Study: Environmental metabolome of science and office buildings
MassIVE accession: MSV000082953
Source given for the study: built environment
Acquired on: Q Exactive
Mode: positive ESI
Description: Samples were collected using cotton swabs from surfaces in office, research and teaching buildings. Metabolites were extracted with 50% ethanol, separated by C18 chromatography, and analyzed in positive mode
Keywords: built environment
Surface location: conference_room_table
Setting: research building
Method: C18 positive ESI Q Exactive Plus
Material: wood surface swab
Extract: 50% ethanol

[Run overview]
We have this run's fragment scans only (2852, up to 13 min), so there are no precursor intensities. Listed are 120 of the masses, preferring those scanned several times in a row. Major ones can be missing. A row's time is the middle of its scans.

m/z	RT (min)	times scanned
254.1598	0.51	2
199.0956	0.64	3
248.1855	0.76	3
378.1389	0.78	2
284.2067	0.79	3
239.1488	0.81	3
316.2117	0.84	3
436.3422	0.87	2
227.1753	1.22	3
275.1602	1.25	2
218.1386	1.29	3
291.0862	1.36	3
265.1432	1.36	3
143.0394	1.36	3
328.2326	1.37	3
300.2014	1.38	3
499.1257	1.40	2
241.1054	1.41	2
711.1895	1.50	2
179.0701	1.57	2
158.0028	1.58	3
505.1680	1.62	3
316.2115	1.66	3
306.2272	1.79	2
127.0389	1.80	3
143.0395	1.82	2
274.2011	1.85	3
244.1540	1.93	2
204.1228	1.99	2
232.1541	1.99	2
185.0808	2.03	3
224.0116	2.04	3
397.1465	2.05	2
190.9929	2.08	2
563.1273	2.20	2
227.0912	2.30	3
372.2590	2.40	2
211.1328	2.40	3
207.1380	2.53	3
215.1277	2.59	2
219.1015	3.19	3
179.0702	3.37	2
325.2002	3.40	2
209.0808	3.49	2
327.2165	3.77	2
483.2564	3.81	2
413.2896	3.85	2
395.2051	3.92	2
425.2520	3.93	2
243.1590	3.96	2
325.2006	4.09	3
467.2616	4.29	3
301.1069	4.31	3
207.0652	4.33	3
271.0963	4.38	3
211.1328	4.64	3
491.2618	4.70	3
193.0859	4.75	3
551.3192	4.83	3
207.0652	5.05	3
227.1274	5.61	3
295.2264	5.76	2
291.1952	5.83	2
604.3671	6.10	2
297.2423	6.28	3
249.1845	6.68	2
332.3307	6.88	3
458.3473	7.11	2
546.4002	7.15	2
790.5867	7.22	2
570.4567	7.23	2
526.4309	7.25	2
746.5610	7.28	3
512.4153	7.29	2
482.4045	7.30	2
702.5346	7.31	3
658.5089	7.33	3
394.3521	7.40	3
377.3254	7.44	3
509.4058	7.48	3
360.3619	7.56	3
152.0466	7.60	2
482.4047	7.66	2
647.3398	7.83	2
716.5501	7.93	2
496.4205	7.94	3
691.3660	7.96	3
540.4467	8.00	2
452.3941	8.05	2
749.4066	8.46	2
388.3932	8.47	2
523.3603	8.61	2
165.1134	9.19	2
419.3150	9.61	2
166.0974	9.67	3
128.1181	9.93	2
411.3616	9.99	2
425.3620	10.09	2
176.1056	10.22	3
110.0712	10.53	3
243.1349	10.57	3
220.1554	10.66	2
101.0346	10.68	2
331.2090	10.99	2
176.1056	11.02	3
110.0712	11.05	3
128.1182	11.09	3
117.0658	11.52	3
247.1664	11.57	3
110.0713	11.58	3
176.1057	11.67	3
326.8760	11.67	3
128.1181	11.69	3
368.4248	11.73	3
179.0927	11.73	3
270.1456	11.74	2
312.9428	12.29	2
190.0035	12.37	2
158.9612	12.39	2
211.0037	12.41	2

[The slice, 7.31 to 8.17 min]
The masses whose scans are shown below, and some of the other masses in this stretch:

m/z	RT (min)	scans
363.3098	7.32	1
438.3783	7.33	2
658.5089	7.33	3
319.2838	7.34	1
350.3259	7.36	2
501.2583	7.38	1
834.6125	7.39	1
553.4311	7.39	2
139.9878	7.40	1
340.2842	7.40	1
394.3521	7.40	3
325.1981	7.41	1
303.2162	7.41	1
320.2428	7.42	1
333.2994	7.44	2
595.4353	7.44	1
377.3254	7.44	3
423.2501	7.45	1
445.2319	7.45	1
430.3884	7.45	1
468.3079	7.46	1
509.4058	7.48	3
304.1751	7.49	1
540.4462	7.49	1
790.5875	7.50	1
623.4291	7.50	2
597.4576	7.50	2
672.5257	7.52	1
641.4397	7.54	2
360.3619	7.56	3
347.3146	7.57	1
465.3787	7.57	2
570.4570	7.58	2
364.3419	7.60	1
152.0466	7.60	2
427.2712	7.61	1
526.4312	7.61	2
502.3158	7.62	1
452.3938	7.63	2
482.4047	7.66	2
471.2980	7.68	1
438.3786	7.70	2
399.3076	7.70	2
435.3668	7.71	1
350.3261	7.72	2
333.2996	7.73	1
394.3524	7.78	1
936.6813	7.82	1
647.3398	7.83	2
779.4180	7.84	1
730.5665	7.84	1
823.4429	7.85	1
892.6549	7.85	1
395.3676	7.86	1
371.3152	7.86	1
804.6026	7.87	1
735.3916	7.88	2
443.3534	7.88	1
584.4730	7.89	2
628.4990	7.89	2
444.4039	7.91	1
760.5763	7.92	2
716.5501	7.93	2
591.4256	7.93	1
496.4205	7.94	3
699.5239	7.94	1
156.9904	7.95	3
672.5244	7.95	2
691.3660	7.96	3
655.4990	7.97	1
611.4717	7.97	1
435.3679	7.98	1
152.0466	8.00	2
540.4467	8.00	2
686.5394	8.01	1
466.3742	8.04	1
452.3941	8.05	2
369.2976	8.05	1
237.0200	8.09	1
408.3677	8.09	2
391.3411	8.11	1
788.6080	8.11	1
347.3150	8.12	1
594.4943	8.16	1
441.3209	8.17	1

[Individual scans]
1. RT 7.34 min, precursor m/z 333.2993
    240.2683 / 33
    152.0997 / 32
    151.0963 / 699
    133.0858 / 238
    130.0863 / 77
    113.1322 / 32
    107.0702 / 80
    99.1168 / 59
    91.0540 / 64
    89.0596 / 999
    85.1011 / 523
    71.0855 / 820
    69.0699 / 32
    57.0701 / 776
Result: Tentatively 2-[2-(2-tridecoxyethoxy)ethoxy]ethanol, CCCCCCCCCCCCCOCCOCCOCCO or a related isomer (C19H40O4, [M+H]+). Likely class: Organooxygen compounds.
Peak formulas, by exact mass: m/z 151.0963 C6H15O4+ loss of C13H26 | m/z 107.0702 C4H11O3+ | m/z 99.1168 C7H15+ | m/z 91.0540 C7H7+ | m/z 85.1011 C6H13+ | m/z 71.0855 C5H11+ | m/z 57.0701 C4H9+

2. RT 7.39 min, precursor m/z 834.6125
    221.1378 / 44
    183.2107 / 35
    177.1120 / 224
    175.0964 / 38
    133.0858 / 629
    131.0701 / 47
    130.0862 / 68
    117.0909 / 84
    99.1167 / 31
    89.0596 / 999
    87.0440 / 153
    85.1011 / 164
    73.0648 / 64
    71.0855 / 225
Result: Tentatively CCCCCCCCCCCCCOCCOCCOCCOCCOCCOCCOCCOCCOCCOCCOCCOCCOCCOCCO or a related isomer (C41H84O15, [M+NH4]+).
Peak formulas, by exact mass: m/z 221.1378 C10H21O5+ | m/z 177.1120 C8H17O4+ | m/z 133.0858 C6H13O3+ | m/z 131.0701 C6H11O3+ | m/z 117.0909 C6H13O2+ | m/z 89.0596 C4H9O2+ | m/z 87.0440 C4H7O2+ | m/z 85.1011 C6H13+ | m/z 73.0648 C4H9O+ | m/z 71.0855 C5H11+
Candidates for C41H84O15 [M+NH4]+, with the chance of each: 0.37 CCCCCCCCCCCCCOCCOCCOCCOCCOCCOCCOCCOCCOCCOCCOCCOCCOCCOCCO | 0.05 CC(C)CCCCCCCCCCOCCOCCOCCOCCOCCOCCOCCOCCOCCOCCOCCOCCOCCOCCO | 0.58 something else

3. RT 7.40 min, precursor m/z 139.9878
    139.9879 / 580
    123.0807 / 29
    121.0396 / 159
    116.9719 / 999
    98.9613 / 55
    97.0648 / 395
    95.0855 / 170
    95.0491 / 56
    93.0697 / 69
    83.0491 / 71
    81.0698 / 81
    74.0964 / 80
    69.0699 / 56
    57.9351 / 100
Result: Likely inorganic or metal-containing ion. A better scan would help confirm this.

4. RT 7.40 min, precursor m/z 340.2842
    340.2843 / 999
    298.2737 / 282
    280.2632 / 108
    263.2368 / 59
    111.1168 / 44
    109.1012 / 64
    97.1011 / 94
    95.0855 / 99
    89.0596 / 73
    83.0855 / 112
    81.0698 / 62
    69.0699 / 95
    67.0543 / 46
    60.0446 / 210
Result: C20H38NO3+; most likely C20H37NO3 as [M+H]+. No structure assigned.
Peak formulas, by exact mass: m/z 340.2843 precursor | m/z 298.2737 C18H36NO2+ loss of C2H2O | m/z 280.2632 C18H34NO+ loss of C2H4O2 | m/z 263.2368 C18H31O+ loss of C2H7NO2 | m/z 111.1168 C8H15+ | m/z 109.1012 C8H13+ | m/z 97.1011 C7H13+ | m/z 95.0855 C7H11+ | m/z 83.0855 C6H11+ | m/z 81.0698 C6H9+ | m/z 69.0699 C5H9+ | m/z 67.0543 C5H7+ | m/z 60.0446 C2H6NO+

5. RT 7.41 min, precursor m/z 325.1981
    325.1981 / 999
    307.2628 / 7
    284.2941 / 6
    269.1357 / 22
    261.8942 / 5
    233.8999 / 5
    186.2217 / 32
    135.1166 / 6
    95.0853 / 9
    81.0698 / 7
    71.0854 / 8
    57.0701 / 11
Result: Ion formula probably C16H30NaO5+.
Peak formulas, by exact mass: m/z 325.1981 precursor | m/z 269.1357 C12H22NaO5+ loss of C4H8 | m/z 135.1166 C10H15+ | m/z 95.0853 C7H11+ | m/z 81.0698 C6H9+ | m/z 71.0854 C5H11+ | m/z 57.0701 C4H9+

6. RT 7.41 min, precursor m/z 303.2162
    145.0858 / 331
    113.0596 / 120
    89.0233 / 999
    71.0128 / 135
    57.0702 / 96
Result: [M+H]+ of C16H30O5; best candidate, uncertain: dibutyl 2-butoxybutanedioate, CCCCOC(=O)CC(OCCCC)C(=O)OCCCC.
Peak formulas, by exact mass: m/z 145.0858 C7H13O3+ loss of C9H18O2 | m/z 113.0596 C6H9O2+ loss of C10H22O3 | m/z 89.0233 C3H5O3+ | m/z 71.0128 C3H3O2+ | m/z 57.0702 C4H9+
Candidates for C16H30O5 [M+H]+, with the chance of each: 0.60 dibutyl 2-butoxybutanedioate, CCCCOC(=O)CC(OCCCC)C(=O)OCCCC | 0.09 bis(2-methylpropyl) 2-(2-methylpropoxy)butanedioate, CC(C)COC(=O)CC(OCC(C)C)C(=O)OCC(C)C | 0.31 something else

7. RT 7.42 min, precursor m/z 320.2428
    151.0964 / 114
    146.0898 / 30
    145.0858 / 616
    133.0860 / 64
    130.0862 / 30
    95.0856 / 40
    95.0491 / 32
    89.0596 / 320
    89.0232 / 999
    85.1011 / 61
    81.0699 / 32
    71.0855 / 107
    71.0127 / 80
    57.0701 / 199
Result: Comes out with scan 6, and together they fit one molecule, C16H30O5, as [M+H]+ there and [M+NH4]+ here. [M+NH4]+ of C16H30O5; best candidate, uncertain: dibutyl 2-butoxybutanedioate, CCCCOC(=O)CC(OCCCC)C(=O)OCCCC.
Peak formulas, by exact mass: m/z 151.0964 C6H15O4+ loss of C10H19NO | m/z 145.0858 C7H13O3+ loss of C9H21NO2 | m/z 133.0860 C6H13O3+ loss of C10H21NO2 | m/z 89.0596 C4H9O2+ | m/z 89.0232 C3H5O3+ | m/z 85.1011 C6H13+ | m/z 71.0855 C5H11+ | m/z 71.0127 C3H3O2+ | m/z 57.0701 C4H9+
Candidates for C16H30O5 [M+NH4]+, with the chance of each: 0.51 dibutyl 2-butoxybutanedioate, CCCCOC(=O)CC(OCCCC)C(=O)OCCCC | 0.15 bis(2-methylpropyl) 2-(2-methylpropoxy)butanedioate, CC(C)COC(=O)CC(OCC(C)C)C(=O)OCC(C)C | 0.04 bis(2-methylpropyl) 2-butoxybutanedioate, CCCCOC(CC(=O)OCC(C)C)C(=O)OCC(C)C | 0.30 something else

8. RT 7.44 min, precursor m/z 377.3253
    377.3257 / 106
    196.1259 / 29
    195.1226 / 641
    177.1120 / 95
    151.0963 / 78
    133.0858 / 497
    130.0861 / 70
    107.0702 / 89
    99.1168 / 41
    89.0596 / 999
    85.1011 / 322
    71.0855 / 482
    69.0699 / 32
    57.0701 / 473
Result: Tentatively 2-[2-[2-(2-tridecoxyethoxy)ethoxy]ethoxy]ethanol, CCCCCCCCCCCCCOCCOCCOCCOCCO or a related isomer (C21H44O5, [M+H]+).
Peak formulas, by exact mass: m/z 377.3257 precursor | m/z 195.1226 C8H19O5+ loss of C13H26 | m/z 151.0963 C6H15O4+ | m/z 107.0702 C4H11O3+ | m/z 99.1168 C7H15+ | m/z 85.1011 C6H13+ | m/z 71.0855 C5H11+ | m/z 57.0701 C4H9+

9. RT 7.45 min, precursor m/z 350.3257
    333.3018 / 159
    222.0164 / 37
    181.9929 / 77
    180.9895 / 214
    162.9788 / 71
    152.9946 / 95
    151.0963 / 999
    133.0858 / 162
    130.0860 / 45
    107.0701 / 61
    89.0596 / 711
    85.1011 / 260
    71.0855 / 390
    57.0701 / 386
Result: Elutes with scan 1, and together they fit one molecule, C19H40O4, as [M+H]+ there and [M+NH4]+ here. Tentatively 2-[2-(2-tridecoxyethoxy)ethoxy]ethanol, CCCCCCCCCCCCCOCCOCCOCCO or a related isomer (C19H40O4, [M+NH4]+). Likely class: Organooxygen compounds.
Peak formulas, by exact mass: m/z 151.0963 C6H15O4+ loss of C13H29N | m/z 107.0701 C4H11O3+ | m/z 85.1011 C6H13+ | m/z 71.0855 C5H11+ | m/z 57.0701 C4H9+

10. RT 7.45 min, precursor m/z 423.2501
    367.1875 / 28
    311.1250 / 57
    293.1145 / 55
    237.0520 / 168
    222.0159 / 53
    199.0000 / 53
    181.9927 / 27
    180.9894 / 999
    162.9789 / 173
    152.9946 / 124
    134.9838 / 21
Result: [M+H]+ of C20H39O7P, probably dibutyl 2-dibutoxyphosphorylbutanedioate, CCCCOC(=O)CC(C(=O)OCCCC)P(=O)(OCCCC)OCCCC.
Peak formulas, by exact mass: m/z 311.1250 C12H24O7P+ loss of C8H16 | m/z 293.1145 C12H22O6P+ loss of C8H18O | m/z 237.0520 C8H14O6P+ loss of C12H26O | m/z 199.0000 C4H8O7P+ | m/z 180.9894 C4H6O6P+ | m/z 162.9789 C4H4O5P+ | m/z 152.9946 C3H6O5P+
Candidates for C20H39O7P [M+H]+, with the chance of each: 0.75 dibutyl 2-dibutoxyphosphorylbutanedioate, CCCCOC(=O)CC(C(=O)OCCCC)P(=O)(OCCCC)OCCCC | 0.25 something else

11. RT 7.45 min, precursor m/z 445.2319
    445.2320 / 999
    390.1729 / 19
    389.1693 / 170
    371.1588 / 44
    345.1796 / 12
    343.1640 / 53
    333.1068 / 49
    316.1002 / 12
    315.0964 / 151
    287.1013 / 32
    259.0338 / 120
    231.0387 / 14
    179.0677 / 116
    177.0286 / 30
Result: Appears at about the same time as scan 10, and together they fit one molecule, C20H39O7P, as [M+H]+ there and [M+Na]+ here. [M+Na]+ of C20H39O7P; best candidate, uncertain: dibutyl 2-dibutoxyphosphorylbutanedioate, CCCCOC(=O)CC(C(=O)OCCCC)P(=O)(OCCCC)OCCCC.
Peak formulas, by exact mass: m/z 445.2320 precursor | m/z 389.1693 C16H31NaO7P+ loss of C4H8 | m/z 371.1588 C16H29NaO6P+ loss of C4H10O | m/z 345.1796 C15H31NaO5P+ loss of C5H8O2 | m/z 343.1640 C15H29NaO5P+ loss of C5H10O2 | m/z 333.1068 C12H23NaO7P+ loss of C8H16 | m/z 315.0964 C12H21NaO6P+ loss of C8H18O | m/z 287.1013 C11H21NaO5P+ loss of C9H18O2 | m/z 259.0338 C8H13NaO6P+ loss of C12H26O | m/z 231.0387 C7H13NaO5P+ | m/z 179.0677 C8H12NaO3+ | m/z 177.0286 C4H11NaO4P+
Candidates for C20H39O7P [M+Na]+, with the chance of each: 0.54 dibutyl 2-dibutoxyphosphorylbutanedioate, CCCCOC(=O)CC(C(=O)OCCCC)P(=O)(OCCCC)OCCCC | 0.06 CC(C)COC(=O)CC(C(=O)OCC(C)C)P(=O)(OCC(C)C)OCC(C)C (in silico) | 0.40 something else

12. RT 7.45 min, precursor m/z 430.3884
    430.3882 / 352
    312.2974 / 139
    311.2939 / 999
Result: Ion formula probably C25H52NO4+.
Peak formulas, by exact mass: m/z 430.3882 precursor | m/z 311.2939 C20H39O2+ loss of C5H13NO2
Candidates for C25H52NO4 [M]+, with the chance of each: 0.45 bis(2-hydroxyethyl)-methyl-(2-octadecanoyloxyethyl)azanium, CCCCCCCCCCCCCCCCCC(=O)OCC[N+](C)(CCO)CCO | 0.55 something else

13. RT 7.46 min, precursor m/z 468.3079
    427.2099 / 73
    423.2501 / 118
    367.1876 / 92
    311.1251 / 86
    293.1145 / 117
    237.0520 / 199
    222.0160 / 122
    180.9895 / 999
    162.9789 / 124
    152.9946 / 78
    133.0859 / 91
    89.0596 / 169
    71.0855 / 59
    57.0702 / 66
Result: C22H47NO7P+; most likely C22H43O7P as [M+NH4]+. No structure assigned.
Peak formulas, by exact mass: m/z 423.2501 C20H40O7P+ loss of C2H7N | m/z 367.1876 C16H32O7P+ loss of C6H15N | m/z 311.1251 C12H24O7P+ loss of C10H23N | m/z 237.0520 C8H14O6P+ | m/z 180.9895 C4H6O6P+ | m/z 162.9789 C4H4O5P+ | m/z 152.9946 C3H6O5P+ | m/z 133.0859 C6H13O3+ | m/z 89.0596 C4H9O2+ | m/z 71.0855 C5H11+ | m/z 57.0702 C4H9+

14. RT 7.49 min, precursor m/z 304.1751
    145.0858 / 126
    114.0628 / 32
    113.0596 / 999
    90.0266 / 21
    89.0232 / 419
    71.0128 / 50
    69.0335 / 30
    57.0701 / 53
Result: Ion formula probably C14H26NO6+. Likely class: Carboxylic acids and derivatives.
Peak formulas, by exact mass: m/z 145.0858 C7H13O3+ loss of C7H13NO3 | m/z 113.0596 C6H9O2+ loss of C8H17NO4 | m/z 89.0232 C3H5O3+ | m/z 71.0128 C3H3O2+ | m/z 57.0701 C4H9+

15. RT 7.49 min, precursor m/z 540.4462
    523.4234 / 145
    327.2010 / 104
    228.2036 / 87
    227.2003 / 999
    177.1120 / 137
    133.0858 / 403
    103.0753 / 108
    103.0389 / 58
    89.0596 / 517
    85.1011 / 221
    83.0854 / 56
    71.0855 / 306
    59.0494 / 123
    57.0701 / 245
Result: Tentatively CCCCCCCCCCCCCCOCCOCCOCCOCCOCCOCCOCCO or a related isomer (C28H58O8, [M+NH4]+).
Peak formulas, by exact mass: m/z 327.2010 C14H31O8+ | m/z 227.2003 C14H27O2+ | m/z 103.0753 C5H11O2+ | m/z 103.0389 C4H7O3+ | m/z 85.1011 C6H13+ | m/z 83.0854 C6H11+ | m/z 71.0855 C5H11+ | m/z 59.0494 C3H7O+ | m/z 57.0701 C4H9+

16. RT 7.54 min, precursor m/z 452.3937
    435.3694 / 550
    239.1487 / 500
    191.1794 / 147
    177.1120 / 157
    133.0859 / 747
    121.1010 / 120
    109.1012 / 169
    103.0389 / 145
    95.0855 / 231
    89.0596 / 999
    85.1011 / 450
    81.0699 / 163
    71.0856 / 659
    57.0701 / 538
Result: Tentatively CCCCCCCCCCCCCCOCCOCCOCCOCCOCCO or a related isomer (C24H50O6, [M+NH4]+).
Peak formulas, by exact mass: m/z 239.1487 C10H23O6+ | m/z 191.1794 C14H23+ | m/z 121.1010 C9H13+ | m/z 109.1012 C8H13+ | m/z 103.0389 C4H7O3+ | m/z 95.0855 C7H11+ | m/z 85.1011 C6H13+ | m/z 81.0699 C6H9+ | m/z 71.0856 C5H11+ | m/z 57.0701 C4H9+

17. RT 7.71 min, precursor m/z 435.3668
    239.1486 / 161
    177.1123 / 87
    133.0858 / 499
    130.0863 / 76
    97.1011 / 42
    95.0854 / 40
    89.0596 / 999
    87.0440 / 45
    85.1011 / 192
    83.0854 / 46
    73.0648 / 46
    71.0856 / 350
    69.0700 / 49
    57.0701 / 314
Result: Tentatively CCCCCCCCCCCCCCOCCOCCOCCOCCOCCO or a related isomer (C24H50O6, [M+H]+). Likely class: Organooxygen compounds.
Peak formulas, by exact mass: m/z 239.1486 C10H23O6+ loss of C14H28 | m/z 97.1011 C7H13+ | m/z 87.0440 C4H7O2+ | m/z 85.1011 C6H13+ | m/z 83.0854 C6H11+ | m/z 73.0648 C4H9O+ | m/z 71.0856 C5H11+ | m/z 69.0700 C5H9+ | m/z 57.0701 C4H9+

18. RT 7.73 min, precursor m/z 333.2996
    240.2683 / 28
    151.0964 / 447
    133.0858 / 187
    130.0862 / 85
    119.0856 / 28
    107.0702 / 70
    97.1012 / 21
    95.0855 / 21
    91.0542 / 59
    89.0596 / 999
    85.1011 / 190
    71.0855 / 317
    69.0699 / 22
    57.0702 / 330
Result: Tentatively 2-[2-(2-tridecoxyethoxy)ethoxy]ethanol, CCCCCCCCCCCCCOCCOCCOCCO or a related isomer (C19H40O4, [M+H]+).
Peak formulas, by exact mass: m/z 151.0964 C6H15O4+ loss of C13H26 | m/z 107.0702 C4H11O3+ | m/z 91.0542 C7H7+ | m/z 85.1011 C6H13+ | m/z 71.0855 C5H11+ | m/z 57.0702 C4H9+

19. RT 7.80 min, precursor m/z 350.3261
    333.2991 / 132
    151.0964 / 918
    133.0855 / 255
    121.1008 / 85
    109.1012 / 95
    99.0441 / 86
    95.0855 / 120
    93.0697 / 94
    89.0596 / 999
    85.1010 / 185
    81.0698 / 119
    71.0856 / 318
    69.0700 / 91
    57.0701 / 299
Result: Comes out with scan 18, and together they fit one molecule, C19H40O4, as [M+H]+ there and [M+NH4]+ here. Tentatively 2-[2-(2-tridecoxyethoxy)ethoxy]ethanol, CCCCCCCCCCCCCOCCOCCOCCO or a related isomer (C19H40O4, [M+NH4]+).
Peak formulas, by exact mass: m/z 333.2991 C19H41O4+ loss of NH3 | m/z 151.0964 C6H15O4+ loss of C13H29N | m/z 121.1008 C9H13+ | m/z 109.1012 C8H13+ | m/z 99.0441 C5H7O2+ | m/z 95.0855 C7H11+ | m/z 93.0697 C7H9+ | m/z 85.1010 C6H13+ | m/z 81.0698 C6H9+ | m/z 71.0856 C5H11+ | m/z 69.0700 C5H9+ | m/z 57.0701 C4H9+

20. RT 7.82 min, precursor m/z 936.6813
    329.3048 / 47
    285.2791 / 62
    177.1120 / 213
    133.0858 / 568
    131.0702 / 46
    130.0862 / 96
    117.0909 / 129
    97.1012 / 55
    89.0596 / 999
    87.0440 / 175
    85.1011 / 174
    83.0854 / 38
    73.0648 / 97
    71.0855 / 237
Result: Tentatively CCCCCCCCCCCCCCOCCOCCOCCOCCOCCOCCOCCOCCOCCOCCOCCOCCOCCOCCOCCOCCO or a related isomer (C46H94O17, [M+NH4]+).
Peak formulas, by exact mass: m/z 329.3048 C20H41O3+ | m/z 285.2791 C18H37O2+ | m/z 177.1120 C8H17O4+ | m/z 133.0858 C6H13O3+ | m/z 131.0702 C6H11O3+ | m/z 117.0909 C6H13O2+ | m/z 97.1012 C7H13+ | m/z 89.0596 C4H9O2+ | m/z 87.0440 C4H7O2+ | m/z 85.1011 C6H13+ | m/z 73.0648 C4H9O+ | m/z 71.0855 C5H11+
Candidates for C46H94O17 [M+NH4]+, with the chance of each: 0.41 CCCCCCCCCCCCCCOCCOCCOCCOCCOCCOCCOCCOCCOCCOCCOCCOCCOCCOCCOCCOCCO | 0.59 something else

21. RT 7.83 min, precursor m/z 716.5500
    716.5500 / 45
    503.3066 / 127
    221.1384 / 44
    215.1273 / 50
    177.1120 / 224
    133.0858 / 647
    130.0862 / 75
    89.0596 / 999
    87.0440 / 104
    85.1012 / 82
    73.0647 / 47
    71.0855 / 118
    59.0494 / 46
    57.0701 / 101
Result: C36H78NO12+; most likely C36H74O12 as [M+NH4]+. No structure assigned.
Peak formulas, by exact mass: m/z 716.5500 precursor | m/z 503.3066 C22H47O12+ | m/z 221.1384 C10H21O5+ | m/z 215.1273 C11H19O4+ | m/z 177.1120 C8H17O4+ | m/z 133.0858 C6H13O3+ | m/z 89.0596 C4H9O2+ | m/z 87.0440 C4H7O2+ | m/z 85.1012 C6H13+ | m/z 73.0647 C4H9O+ | m/z 71.0855 C5H11+ | m/z 59.0494 C3H7O+ | m/z 57.0701 C4H9+
Candidates for C36H74O12 [M+NH4]+, with the chance of each: 0.46 CCCCCCCCCCCCCCOCCOCCOCCOCCOCCOCCOCCOCCOCCOCCOCCO | 0.54 something else

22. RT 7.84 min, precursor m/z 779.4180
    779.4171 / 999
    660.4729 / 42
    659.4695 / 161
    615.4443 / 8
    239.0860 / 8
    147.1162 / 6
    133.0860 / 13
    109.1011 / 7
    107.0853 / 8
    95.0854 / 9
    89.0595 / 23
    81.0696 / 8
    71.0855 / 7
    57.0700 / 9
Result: By mass alone: 133.0860 C6H13O3+, 95.0854 C7H11+, 89.0595 C4H9O2+, 57.0700 C4H9+.

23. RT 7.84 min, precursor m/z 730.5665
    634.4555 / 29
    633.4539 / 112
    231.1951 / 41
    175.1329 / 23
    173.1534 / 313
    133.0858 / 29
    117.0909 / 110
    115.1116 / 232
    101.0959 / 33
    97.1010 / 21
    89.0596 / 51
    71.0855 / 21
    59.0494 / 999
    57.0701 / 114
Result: C37H80NO12+; most likely C37H76O12 as [M+NH4]+. No structure assigned.
Peak formulas, by exact mass: m/z 231.1951 C13H27O3+ | m/z 173.1534 C10H21O2+ | m/z 117.0909 C6H13O2+ | m/z 115.1116 C7H15O+ | m/z 89.0596 C4H9O2+ | m/z 59.0494 C3H7O+ | m/z 57.0701 C4H9+
Candidates for C37H76O12 [M+NH4]+, with the chance of each: 0.20 CCCCOCC(C)OCC(C)OCC(C)OCC(C)OCC(C)OCC(C)OCC(C)OCC(C)OCC(C)OCC(C)OCC(C)O | 0.11 CCCCOC(C)COC(C)COC(C)COC(C)COC(C)COC(C)COC(C)COC(C)COC(C)COC(C)COC(C)CO | 0.69 something else

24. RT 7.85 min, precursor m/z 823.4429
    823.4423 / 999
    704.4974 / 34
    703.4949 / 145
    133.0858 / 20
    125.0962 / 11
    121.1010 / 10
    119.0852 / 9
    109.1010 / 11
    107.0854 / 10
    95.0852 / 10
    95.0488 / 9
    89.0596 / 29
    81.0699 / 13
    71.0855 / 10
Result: By mass alone: 133.0858 C6H13O3+, 125.0962 C8H13O+, 121.1010 C9H13+, 119.0852 C9H11+, 109.1010 C8H13+, 107.0854 C8H11+, 95.0852 C7H11+, 95.0488 C6H7O+, 89.0596 C4H9O2+, 81.0699 C6H9+, 71.0855 C5H11+. Possible markers: 89.0596 (polyethylene glycol unit).

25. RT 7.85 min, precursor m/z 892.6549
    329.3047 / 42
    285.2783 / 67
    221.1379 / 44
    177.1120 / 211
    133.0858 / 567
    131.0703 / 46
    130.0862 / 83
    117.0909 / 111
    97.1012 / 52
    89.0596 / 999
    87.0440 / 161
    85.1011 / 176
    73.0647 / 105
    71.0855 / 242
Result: Tentatively CCCCCCCCCCCCCCOCCOCCOCCOCCOCCOCCOCCOCCOCCOCCOCCOCCOCCOCCOCCO or a related isomer (C44H90O16, [M+NH4]+).
Peak formulas, by exact mass: m/z 329.3047 C20H41O3+ | m/z 285.2783 C18H37O2+ | m/z 221.1379 C10H21O5+ | m/z 177.1120 C8H17O4+ | m/z 133.0858 C6H13O3+ | m/z 131.0703 C6H11O3+ | m/z 117.0909 C6H13O2+ | m/z 97.1012 C7H13+ | m/z 89.0596 C4H9O2+ | m/z 87.0440 C4H7O2+ | m/z 85.1011 C6H13+ | m/z 73.0647 C4H9O+ | m/z 71.0855 C5H11+
Candidates for C44H90O16 [M+NH4]+, with the chance of each: 0.33 CCCCCCCCCCCCCCOCCOCCOCCOCCOCCOCCOCCOCCOCCOCCOCCOCCOCCOCCOCCO | 0.67 something else

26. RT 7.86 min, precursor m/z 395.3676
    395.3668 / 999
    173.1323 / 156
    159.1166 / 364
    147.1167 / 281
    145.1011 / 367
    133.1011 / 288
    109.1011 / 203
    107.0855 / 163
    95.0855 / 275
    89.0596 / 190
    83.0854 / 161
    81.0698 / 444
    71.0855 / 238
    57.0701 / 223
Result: C29H47+; most likely C29H50O2 as [M+H-2H2O]+. No structure assigned.
Peak formulas, by exact mass: m/z 395.3668 precursor | m/z 173.1323 C13H17+ | m/z 159.1166 C12H15+ | m/z 147.1167 C11H15+ | m/z 145.1011 C11H13+ | m/z 133.1011 C10H13+ | m/z 109.1011 C8H13+ | m/z 107.0855 C8H11+ | m/z 95.0855 C7H11+ | m/z 83.0854 C6H11+ | m/z 81.0698 C6H9+ | m/z 71.0855 C5H11+ | m/z 57.0701 C4H9+

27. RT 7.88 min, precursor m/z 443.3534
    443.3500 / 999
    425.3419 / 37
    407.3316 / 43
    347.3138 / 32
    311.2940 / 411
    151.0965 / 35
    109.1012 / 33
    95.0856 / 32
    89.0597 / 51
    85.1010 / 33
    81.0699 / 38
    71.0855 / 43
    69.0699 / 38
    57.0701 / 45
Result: Ion formula probably C29H47O3+. The call may need more than this one scan.
Peak formulas, by exact mass: m/z 443.3500 precursor | m/z 425.3419 C29H45O2+ loss of H2O | m/z 407.3316 C29H43O+ loss of 2 H2O | m/z 311.2940 C20H39O2+ loss of C9H8O | m/z 109.1012 C8H13+ | m/z 95.0856 C7H11+ | m/z 85.1010 C6H13+ | m/z 81.0699 C6H9+ | m/z 71.0855 C5H11+ | m/z 69.0699 C5H9+ | m/z 57.0701 C4H9+
Candidates for C29H46O3 [M+H]+, with the chance of each: 0.20 Nandrolone undecanoate, CCCCCCCCCCC(=O)OC1CCC2C3CCC4=CC(=O)CCC4C3CCC12C | 0.80 something else

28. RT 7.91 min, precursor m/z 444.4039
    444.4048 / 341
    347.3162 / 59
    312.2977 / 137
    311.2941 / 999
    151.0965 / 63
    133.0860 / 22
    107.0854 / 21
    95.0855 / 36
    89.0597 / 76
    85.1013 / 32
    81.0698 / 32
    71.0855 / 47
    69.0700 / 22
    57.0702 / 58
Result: Tentative formulas, best first: C26H54NO4+ 0.79. If C26H54NO4+: assigned product ions: 347.3162 C20H43O4+, 311.2941 C20H39O2+, 151.0965 C6H15O4+, 71.0855 C5H11+, 57.0702 C4H9+.

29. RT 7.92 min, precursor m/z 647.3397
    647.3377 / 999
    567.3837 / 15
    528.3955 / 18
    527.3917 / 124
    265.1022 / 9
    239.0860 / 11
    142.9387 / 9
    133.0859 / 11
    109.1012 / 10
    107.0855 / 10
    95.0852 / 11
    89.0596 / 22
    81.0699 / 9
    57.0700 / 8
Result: Precursor loses SO3 to 567.3837. By mass alone: 133.0859 C6H13O3+, 109.1012 C8H13+, 107.0855 C8H11+, 95.0852 C7H11+, 89.0596 C4H9O2+, 81.0699 C6H9+, 57.0700 C4H9+. Possible markers: 89.0596 (polyethylene glycol unit).

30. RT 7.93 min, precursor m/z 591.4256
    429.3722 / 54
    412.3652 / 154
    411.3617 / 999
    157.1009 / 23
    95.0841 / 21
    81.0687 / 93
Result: C35H59O7+; most likely C35H58O7 as [M+H]+. No structure assigned. A better scan would help confirm this.
Peak formulas, by exact mass: m/z 429.3722 C29H49O2+ loss of C6H10O5 | m/z 411.3617 C29H47O+ loss of C6H12O6
Candidates for C35H58O7 [M+H]+, with the chance of each: 0.35 CCC(CCC(C)C1CCC2C3C(=O)C=C4CC(OC5OC(CO)C(O)C(O)C5O)CCC4(C)C3CCC12C)C(C)C | 0.65 something else

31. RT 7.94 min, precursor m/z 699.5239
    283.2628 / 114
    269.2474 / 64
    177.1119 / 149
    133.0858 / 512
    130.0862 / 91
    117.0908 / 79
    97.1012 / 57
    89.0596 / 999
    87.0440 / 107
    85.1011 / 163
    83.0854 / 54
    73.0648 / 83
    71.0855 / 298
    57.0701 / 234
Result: Comes out with scan 21, and the two masses fit one molecule, C36H74O12, as [M+NH4]+ there and [M+H]+ here. Tentatively CCCCCCCCCCCCCCOCCOCCOCCOCCOCCOCCOCCOCCOCCOCCOCCO or a related isomer (C36H74O12, [M+H]+).
Peak formulas, by exact mass: m/z 283.2628 C18H35O2+ | m/z 269.2474 C17H33O2+ | m/z 177.1119 C8H17O4+ | m/z 133.0858 C6H13O3+ | m/z 117.0908 C6H13O2+ | m/z 97.1012 C7H13+ | m/z 89.0596 C4H9O2+ | m/z 87.0440 C4H7O2+ | m/z 85.1011 C6H13+ | m/z 83.0854 C6H11+ | m/z 73.0648 C4H9O+ | m/z 71.0855 C5H11+ | m/z 57.0701 C4H9+

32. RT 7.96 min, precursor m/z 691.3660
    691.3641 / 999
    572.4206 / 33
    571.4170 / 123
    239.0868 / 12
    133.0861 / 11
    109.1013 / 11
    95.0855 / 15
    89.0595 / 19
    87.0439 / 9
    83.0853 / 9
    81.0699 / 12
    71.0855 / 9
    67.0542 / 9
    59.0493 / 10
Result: By mass alone: 133.0861 C6H13O3+, 109.1013 C8H13+, 95.0855 C7H11+, 89.0595 C4H9O2+, 87.0439 C4H7O2+, 83.0853 C6H11+, 81.0699 C6H9+, 71.0855 C5H11+, 67.0542 C5H7+, 59.0493 C3H7O+. Possible markers: 89.0595 (polyethylene glycol unit).

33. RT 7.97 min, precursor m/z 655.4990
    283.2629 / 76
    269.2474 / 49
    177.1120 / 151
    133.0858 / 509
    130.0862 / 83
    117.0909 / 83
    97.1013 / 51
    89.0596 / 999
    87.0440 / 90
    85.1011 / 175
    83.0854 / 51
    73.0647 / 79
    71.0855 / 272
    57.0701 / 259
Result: Tentatively CCCCCCCCCCCCCCOCCOCCOCCOCCOCCOCCOCCOCCOCCOCCO or a related isomer (C34H70O11, [M+H]+). Likely class: Organooxygen compounds.
Peak formulas, by exact mass: m/z 283.2629 C18H35O2+ | m/z 269.2474 C17H33O2+ | m/z 177.1120 C8H17O4+ | m/z 133.0858 C6H13O3+ | m/z 117.0909 C6H13O2+ | m/z 97.1013 C7H13+ | m/z 89.0596 C4H9O2+ | m/z 87.0440 C4H7O2+ | m/z 85.1011 C6H13+ | m/z 83.0854 C6H11+ | m/z 73.0647 C4H9O+ | m/z 71.0855 C5H11+ | m/z 57.0701 C4H9+

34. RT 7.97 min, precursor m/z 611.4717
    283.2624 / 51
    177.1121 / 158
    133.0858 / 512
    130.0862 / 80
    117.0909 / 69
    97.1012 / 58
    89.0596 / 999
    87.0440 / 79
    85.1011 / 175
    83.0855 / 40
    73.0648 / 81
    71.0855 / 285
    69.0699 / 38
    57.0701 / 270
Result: Tentatively CCCCCCCCCCCCCCOCCOCCOCCOCCOCCOCCOCCOCCOCCO or a related isomer (C32H66O10, [M+H]+).
Peak formulas, by exact mass: m/z 283.2624 C18H35O2+ | m/z 177.1121 C8H17O4+ | m/z 133.0858 C6H13O3+ | m/z 117.0909 C6H13O2+ | m/z 97.1012 C7H13+ | m/z 89.0596 C4H9O2+ | m/z 87.0440 C4H7O2+ | m/z 85.1011 C6H13+ | m/z 83.0855 C6H11+ | m/z 73.0648 C4H9O+ | m/z 71.0855 C5H11+ | m/z 57.0701 C4H9+

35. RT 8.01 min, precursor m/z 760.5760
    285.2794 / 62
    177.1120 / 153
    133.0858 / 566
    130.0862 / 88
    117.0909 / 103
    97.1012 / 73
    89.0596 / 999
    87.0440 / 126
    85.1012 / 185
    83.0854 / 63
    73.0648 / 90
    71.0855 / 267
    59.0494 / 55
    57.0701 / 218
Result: Tentatively CCCCCCCCCCCCCCOCCOCCOCCOCCOCCOCCOCCOCCOCCOCCOCCOCCO or a related isomer (C38H78O13, [M+NH4]+).
Peak formulas, by exact mass: m/z 285.2794 C18H37O2+ | m/z 177.1120 C8H17O4+ | m/z 133.0858 C6H13O3+ | m/z 117.0909 C6H13O2+ | m/z 97.1012 C7H13+ | m/z 89.0596 C4H9O2+ | m/z 87.0440 C4H7O2+ | m/z 85.1012 C6H13+ | m/z 83.0854 C6H11+ | m/z 73.0648 C4H9O+ | m/z 71.0855 C5H11+ | m/z 59.0494 C3H7O+ | m/z 57.0701 C4H9+

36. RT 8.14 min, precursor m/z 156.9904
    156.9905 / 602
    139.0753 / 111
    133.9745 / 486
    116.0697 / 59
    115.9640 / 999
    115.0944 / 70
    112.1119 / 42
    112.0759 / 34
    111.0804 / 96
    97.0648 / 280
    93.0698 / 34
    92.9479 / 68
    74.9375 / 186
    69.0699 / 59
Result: No annotation.

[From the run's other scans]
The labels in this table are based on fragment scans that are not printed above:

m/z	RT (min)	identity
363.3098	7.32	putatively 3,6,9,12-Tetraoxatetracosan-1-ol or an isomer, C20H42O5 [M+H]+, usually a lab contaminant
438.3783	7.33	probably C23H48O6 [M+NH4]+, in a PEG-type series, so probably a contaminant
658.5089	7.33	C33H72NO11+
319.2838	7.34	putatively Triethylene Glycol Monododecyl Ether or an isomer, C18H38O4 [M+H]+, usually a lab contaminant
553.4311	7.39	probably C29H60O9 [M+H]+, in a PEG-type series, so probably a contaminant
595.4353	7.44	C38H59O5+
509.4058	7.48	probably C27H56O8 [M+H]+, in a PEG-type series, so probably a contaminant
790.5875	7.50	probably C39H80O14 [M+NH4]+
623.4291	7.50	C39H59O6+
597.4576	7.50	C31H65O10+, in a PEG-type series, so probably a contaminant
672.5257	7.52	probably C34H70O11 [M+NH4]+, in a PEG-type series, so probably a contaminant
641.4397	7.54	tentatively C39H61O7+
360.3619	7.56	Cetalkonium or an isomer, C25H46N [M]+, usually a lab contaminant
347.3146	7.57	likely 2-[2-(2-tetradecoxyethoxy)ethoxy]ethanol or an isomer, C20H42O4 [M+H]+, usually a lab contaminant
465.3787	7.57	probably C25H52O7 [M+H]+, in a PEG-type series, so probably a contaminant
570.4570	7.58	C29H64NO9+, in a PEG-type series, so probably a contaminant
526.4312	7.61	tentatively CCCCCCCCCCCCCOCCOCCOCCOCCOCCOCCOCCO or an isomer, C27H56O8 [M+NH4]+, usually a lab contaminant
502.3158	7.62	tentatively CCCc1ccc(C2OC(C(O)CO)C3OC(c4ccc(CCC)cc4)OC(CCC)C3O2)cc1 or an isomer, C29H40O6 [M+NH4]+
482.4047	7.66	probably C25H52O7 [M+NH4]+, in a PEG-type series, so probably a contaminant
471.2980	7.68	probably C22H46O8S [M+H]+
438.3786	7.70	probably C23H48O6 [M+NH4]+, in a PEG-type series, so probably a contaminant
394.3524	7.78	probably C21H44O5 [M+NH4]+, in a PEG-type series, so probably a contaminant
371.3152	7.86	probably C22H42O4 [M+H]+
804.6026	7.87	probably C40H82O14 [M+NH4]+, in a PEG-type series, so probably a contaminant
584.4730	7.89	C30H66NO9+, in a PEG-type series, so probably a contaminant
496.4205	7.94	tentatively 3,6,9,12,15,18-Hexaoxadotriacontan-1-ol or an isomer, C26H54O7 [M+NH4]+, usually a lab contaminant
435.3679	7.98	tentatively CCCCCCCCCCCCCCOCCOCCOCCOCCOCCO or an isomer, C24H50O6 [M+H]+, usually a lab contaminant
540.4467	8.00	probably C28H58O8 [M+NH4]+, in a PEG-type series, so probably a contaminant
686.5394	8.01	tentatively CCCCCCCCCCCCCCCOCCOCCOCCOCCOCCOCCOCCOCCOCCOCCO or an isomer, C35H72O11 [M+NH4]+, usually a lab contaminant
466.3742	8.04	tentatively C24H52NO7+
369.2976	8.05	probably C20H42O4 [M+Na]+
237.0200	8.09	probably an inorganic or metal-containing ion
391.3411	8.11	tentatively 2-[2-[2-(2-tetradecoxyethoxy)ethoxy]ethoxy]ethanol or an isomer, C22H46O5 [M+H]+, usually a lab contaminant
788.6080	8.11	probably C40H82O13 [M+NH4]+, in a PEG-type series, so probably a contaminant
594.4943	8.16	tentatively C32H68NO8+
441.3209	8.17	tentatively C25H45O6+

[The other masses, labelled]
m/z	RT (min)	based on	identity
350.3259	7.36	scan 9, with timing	probably [M+NH4]+ of the molecule that gives 333.2994 (tentatively 2-[2-(2-tridecoxyethoxy)ethoxy]ethanol or an isomer), usually a lab contaminant
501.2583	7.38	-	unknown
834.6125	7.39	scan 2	tentatively CCCCCCCCCCCCCOCCOCCOCCOCCOCCOCCOCCOCCOCCOCCOCCOCCOCCOCCO or an isomer, C41H84O15 [M+NH4]+, usually a lab contaminant
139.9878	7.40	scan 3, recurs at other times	probably an inorganic or metal-containing ion (perhaps background, or a peak's tail)
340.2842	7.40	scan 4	probably C20H37NO3 [M+H]+
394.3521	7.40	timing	probably [M+NH4]+ of the molecule that gives 377.3254 (C21H44O5), usually a lab contaminant
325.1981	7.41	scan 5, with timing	probably [M+Na]+ of the molecule that gives 303.2162 (tentatively dibutyl 2-butoxybutanedioate), usually a lab contaminant
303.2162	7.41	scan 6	tentatively dibutyl 2-butoxybutanedioate, C16H30O5 [M+H]+, usually a lab contaminant
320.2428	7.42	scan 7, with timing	probably [M+NH4]+ of the molecule that gives 303.2162 (tentatively dibutyl 2-butoxybutanedioate), usually a lab contaminant
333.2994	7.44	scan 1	tentatively 2-[2-(2-tridecoxyethoxy)ethoxy]ethanol or an isomer, C19H40O4 [M+H]+, usually a lab contaminant
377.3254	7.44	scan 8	tentatively 2-[2-[2-(2-tridecoxyethoxy)ethoxy]ethoxy]ethanol or an isomer, C21H44O5 [M+H]+, usually a lab contaminant
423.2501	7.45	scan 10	likely dibutyl 2-dibutoxyphosphorylbutanedioate, C20H39O7P [M+H]+, usually a lab contaminant
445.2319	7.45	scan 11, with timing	probably [M+Na]+ of the molecule that gives 423.2501 (likely dibutyl 2-dibutoxyphosphorylbutanedioate), usually a lab contaminant
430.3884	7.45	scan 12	tentatively C25H52NO4+
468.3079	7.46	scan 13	probably C22H43O7P [M+NH4]+
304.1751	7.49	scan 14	tentatively C14H26NO6+
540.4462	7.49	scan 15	tentatively CCCCCCCCCCCCCCOCCOCCOCCOCCOCCOCCOCCO or an isomer, C28H58O8 [M+NH4]+, usually a lab contaminant
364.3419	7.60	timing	probably [M+NH4]+ of the molecule that gives 347.3146 (likely 2-[2-(2-tetradecoxyethoxy)ethoxy]ethanol or an isomer), usually a lab contaminant
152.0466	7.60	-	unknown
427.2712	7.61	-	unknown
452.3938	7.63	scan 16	tentatively CCCCCCCCCCCCCCOCCOCCOCCOCCOCCO or an isomer, C24H50O6 [M+NH4]+, usually a lab contaminant
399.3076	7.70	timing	probably [M+Na]+ of the molecule that gives 394.3524 (C21H44O5), in a PEG-type series, so probably a contaminant
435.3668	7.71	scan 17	tentatively CCCCCCCCCCCCCCOCCOCCOCCOCCOCCO or an isomer, C24H50O6 [M+H]+, usually a lab contaminant
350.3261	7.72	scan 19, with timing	probably [M+NH4]+ of the molecule that gives 333.2996 (tentatively 2-[2-(2-tridecoxyethoxy)ethoxy]ethanol or an isomer), usually a lab contaminant
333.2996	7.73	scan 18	tentatively 2-[2-(2-tridecoxyethoxy)ethoxy]ethanol or an isomer, C19H40O4 [M+H]+, usually a lab contaminant
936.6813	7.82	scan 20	tentatively CCCCCCCCCCCCCCOCCOCCOCCOCCOCCOCCOCCOCCOCCOCCOCCOCCOCCOCCOCCOCCO or an isomer, C46H94O17 [M+NH4]+, usually a lab contaminant
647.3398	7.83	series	probably a PEG-type polymer or detergent, in a series with steps of C2H4O
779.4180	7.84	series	probably a PEG-type polymer or detergent, in a series with steps of C2H4O
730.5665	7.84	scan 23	probably C37H76O12 [M+NH4]+, in a PEG-type series, so probably a contaminant
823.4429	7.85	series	probably a PEG-type polymer or detergent, in a series with steps of C2H4O
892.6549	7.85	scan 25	tentatively CCCCCCCCCCCCCCOCCOCCOCCOCCOCCOCCOCCOCCOCCOCCOCCOCCOCCOCCOCCO or an isomer, C44H90O16 [M+NH4]+, usually a lab contaminant
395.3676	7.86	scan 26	probably C29H50O2 [M+H-2H2O]+
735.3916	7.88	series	probably a PEG-type polymer or detergent, in a series with steps of C2H4O
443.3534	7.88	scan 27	tentatively C29H47O3+
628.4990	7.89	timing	probably [M+NH4]+ of the molecule that gives 611.4717 (tentatively CCCCCCCCCCCCCCOCCOCCOCCOCCOCCOCCOCCOCCOCCO or an isomer), usually a lab contaminant
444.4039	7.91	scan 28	unknown
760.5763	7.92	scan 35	tentatively CCCCCCCCCCCCCCOCCOCCOCCOCCOCCOCCOCCOCCOCCOCCOCCOCCO or an isomer, C38H78O13 [M+NH4]+, usually a lab contaminant
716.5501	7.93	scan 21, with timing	probably [M+NH4]+ of the molecule that gives 699.5239 (C36H74O12), usually a lab contaminant
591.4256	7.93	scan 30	probably C35H58O7 [M+H]+
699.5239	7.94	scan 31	tentatively CCCCCCCCCCCCCCOCCOCCOCCOCCOCCOCCOCCOCCOCCOCCOCCO or an isomer, C36H74O12 [M+H]+, usually a lab contaminant
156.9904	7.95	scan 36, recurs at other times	unknown (perhaps background, or a peak's tail)
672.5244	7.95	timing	probably [M+NH4]+ of the molecule that gives 655.4990 (C34H70O11), usually a lab contaminant
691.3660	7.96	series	probably a PEG-type polymer or detergent, in a series with steps of C2H4O
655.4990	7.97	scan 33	tentatively CCCCCCCCCCCCCCOCCOCCOCCOCCOCCOCCOCCOCCOCCOCCO or an isomer, C34H70O11 [M+H]+, usually a lab contaminant
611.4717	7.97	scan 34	tentatively CCCCCCCCCCCCCCOCCOCCOCCOCCOCCOCCOCCOCCOCCO or an isomer, C32H66O10 [M+H]+, usually a lab contaminant
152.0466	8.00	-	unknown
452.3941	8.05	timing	probably [M+NH4]+ of the molecule that gives 435.3679 (tentatively CCCCCCCCCCCCCCOCCOCCOCCOCCOCCO or an isomer), usually a lab contaminant
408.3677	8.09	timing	probably [M+NH4]+ of the molecule that gives 391.3411 (C22H46O5), usually a lab contaminant
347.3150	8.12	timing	probably [M+H]+ of the molecule that gives 369.2976 (C20H42O4)

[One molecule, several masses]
- At 7.41 min, 3 masses probably come from one molecule, tentatively dibutyl 2-butoxybutanedioate (C16H30O5), usually a lab contaminant: 303.2162 [M+H]+, 325.1981 [M+Na]+ and 320.2428 [M+NH4]+.
- At 7.44 min, 2 masses probably come from one molecule, tentatively 2-[2-(2-tridecoxyethoxy)ethoxy]ethanol or an isomer (C19H40O4), usually a lab contaminant: 333.2994 [M+H]+ and 350.3259 [M+NH4]+.
- At 7.44 min, 2 masses probably come from one molecule, tentatively 2-[2-[2-(2-tridecoxyethoxy)ethoxy]ethoxy]ethanol or an isomer (C21H44O5), usually a lab contaminant: 377.3254 [M+H]+ and 394.3521 [M+NH4]+.
- At 7.45 min, 2 masses probably come from one molecule, likely dibutyl 2-dibutoxyphosphorylbutanedioate (C20H39O7P), usually a lab contaminant: 423.2501 [M+H]+ and 445.2319 [M+Na]+.
- At 7.57 min, 2 masses probably come from one molecule, likely 2-[2-(2-tetradecoxyethoxy)ethoxy]ethanol or an isomer (C20H42O4), usually a lab contaminant: 347.3146 [M+H]+ and 364.3419 [M+NH4]+.
- At 7.73 min, 2 masses probably come from one molecule, tentatively 2-[2-(2-tridecoxyethoxy)ethoxy]ethanol or an isomer (C19H40O4), usually a lab contaminant: 333.2996 [M+H]+ and 350.3261 [M+NH4]+.
- At 7.78 min, 2 masses probably come from one molecule, C21H44O5, in a PEG-type series, so probably a contaminant: 394.3524 [M+NH4]+ and 399.3076 [M+Na]+.
- At 7.94 min, 2 masses probably come from one molecule, tentatively CCCCCCCCCCCCCCOCCOCCOCCOCCOCCOCCOCCOCCOCCOCCOCCO or an isomer (C36H74O12), usually a lab contaminant: 699.5239 [M+H]+ and 716.5501 [M+NH4]+.
- At 7.97 min, 2 masses probably come from one molecule, tentatively CCCCCCCCCCCCCCOCCOCCOCCOCCOCCOCCOCCOCCOCCOCCO or an isomer (C34H70O11), usually a lab contaminant: 655.4990 [M+H]+ and 672.5244 [M+NH4]+.
- At 7.97 min, 2 masses probably come from one molecule, tentatively CCCCCCCCCCCCCCOCCOCCOCCOCCOCCOCCOCCOCCOCCO or an isomer (C32H66O10), usually a lab contaminant: 611.4717 [M+H]+ and 628.4990 [M+NH4]+.
- At 7.98 min, 2 masses probably come from one molecule, tentatively CCCCCCCCCCCCCCOCCOCCOCCOCCOCCO or an isomer (C24H50O6), usually a lab contaminant: 435.3679 [M+H]+ and 452.3941 [M+NH4]+.
- At 8.05 min, 2 masses probably come from one molecule, C20H42O4: 369.2976 [M+Na]+ and 347.3150 [M+H]+.
- At 8.11 min, 2 masses probably come from one molecule, tentatively 2-[2-[2-(2-tetradecoxyethoxy)ethoxy]ethoxy]ethanol or an isomer (C22H46O5), usually a lab contaminant: 391.3411 [M+H]+ and 408.3677 [M+NH4]+.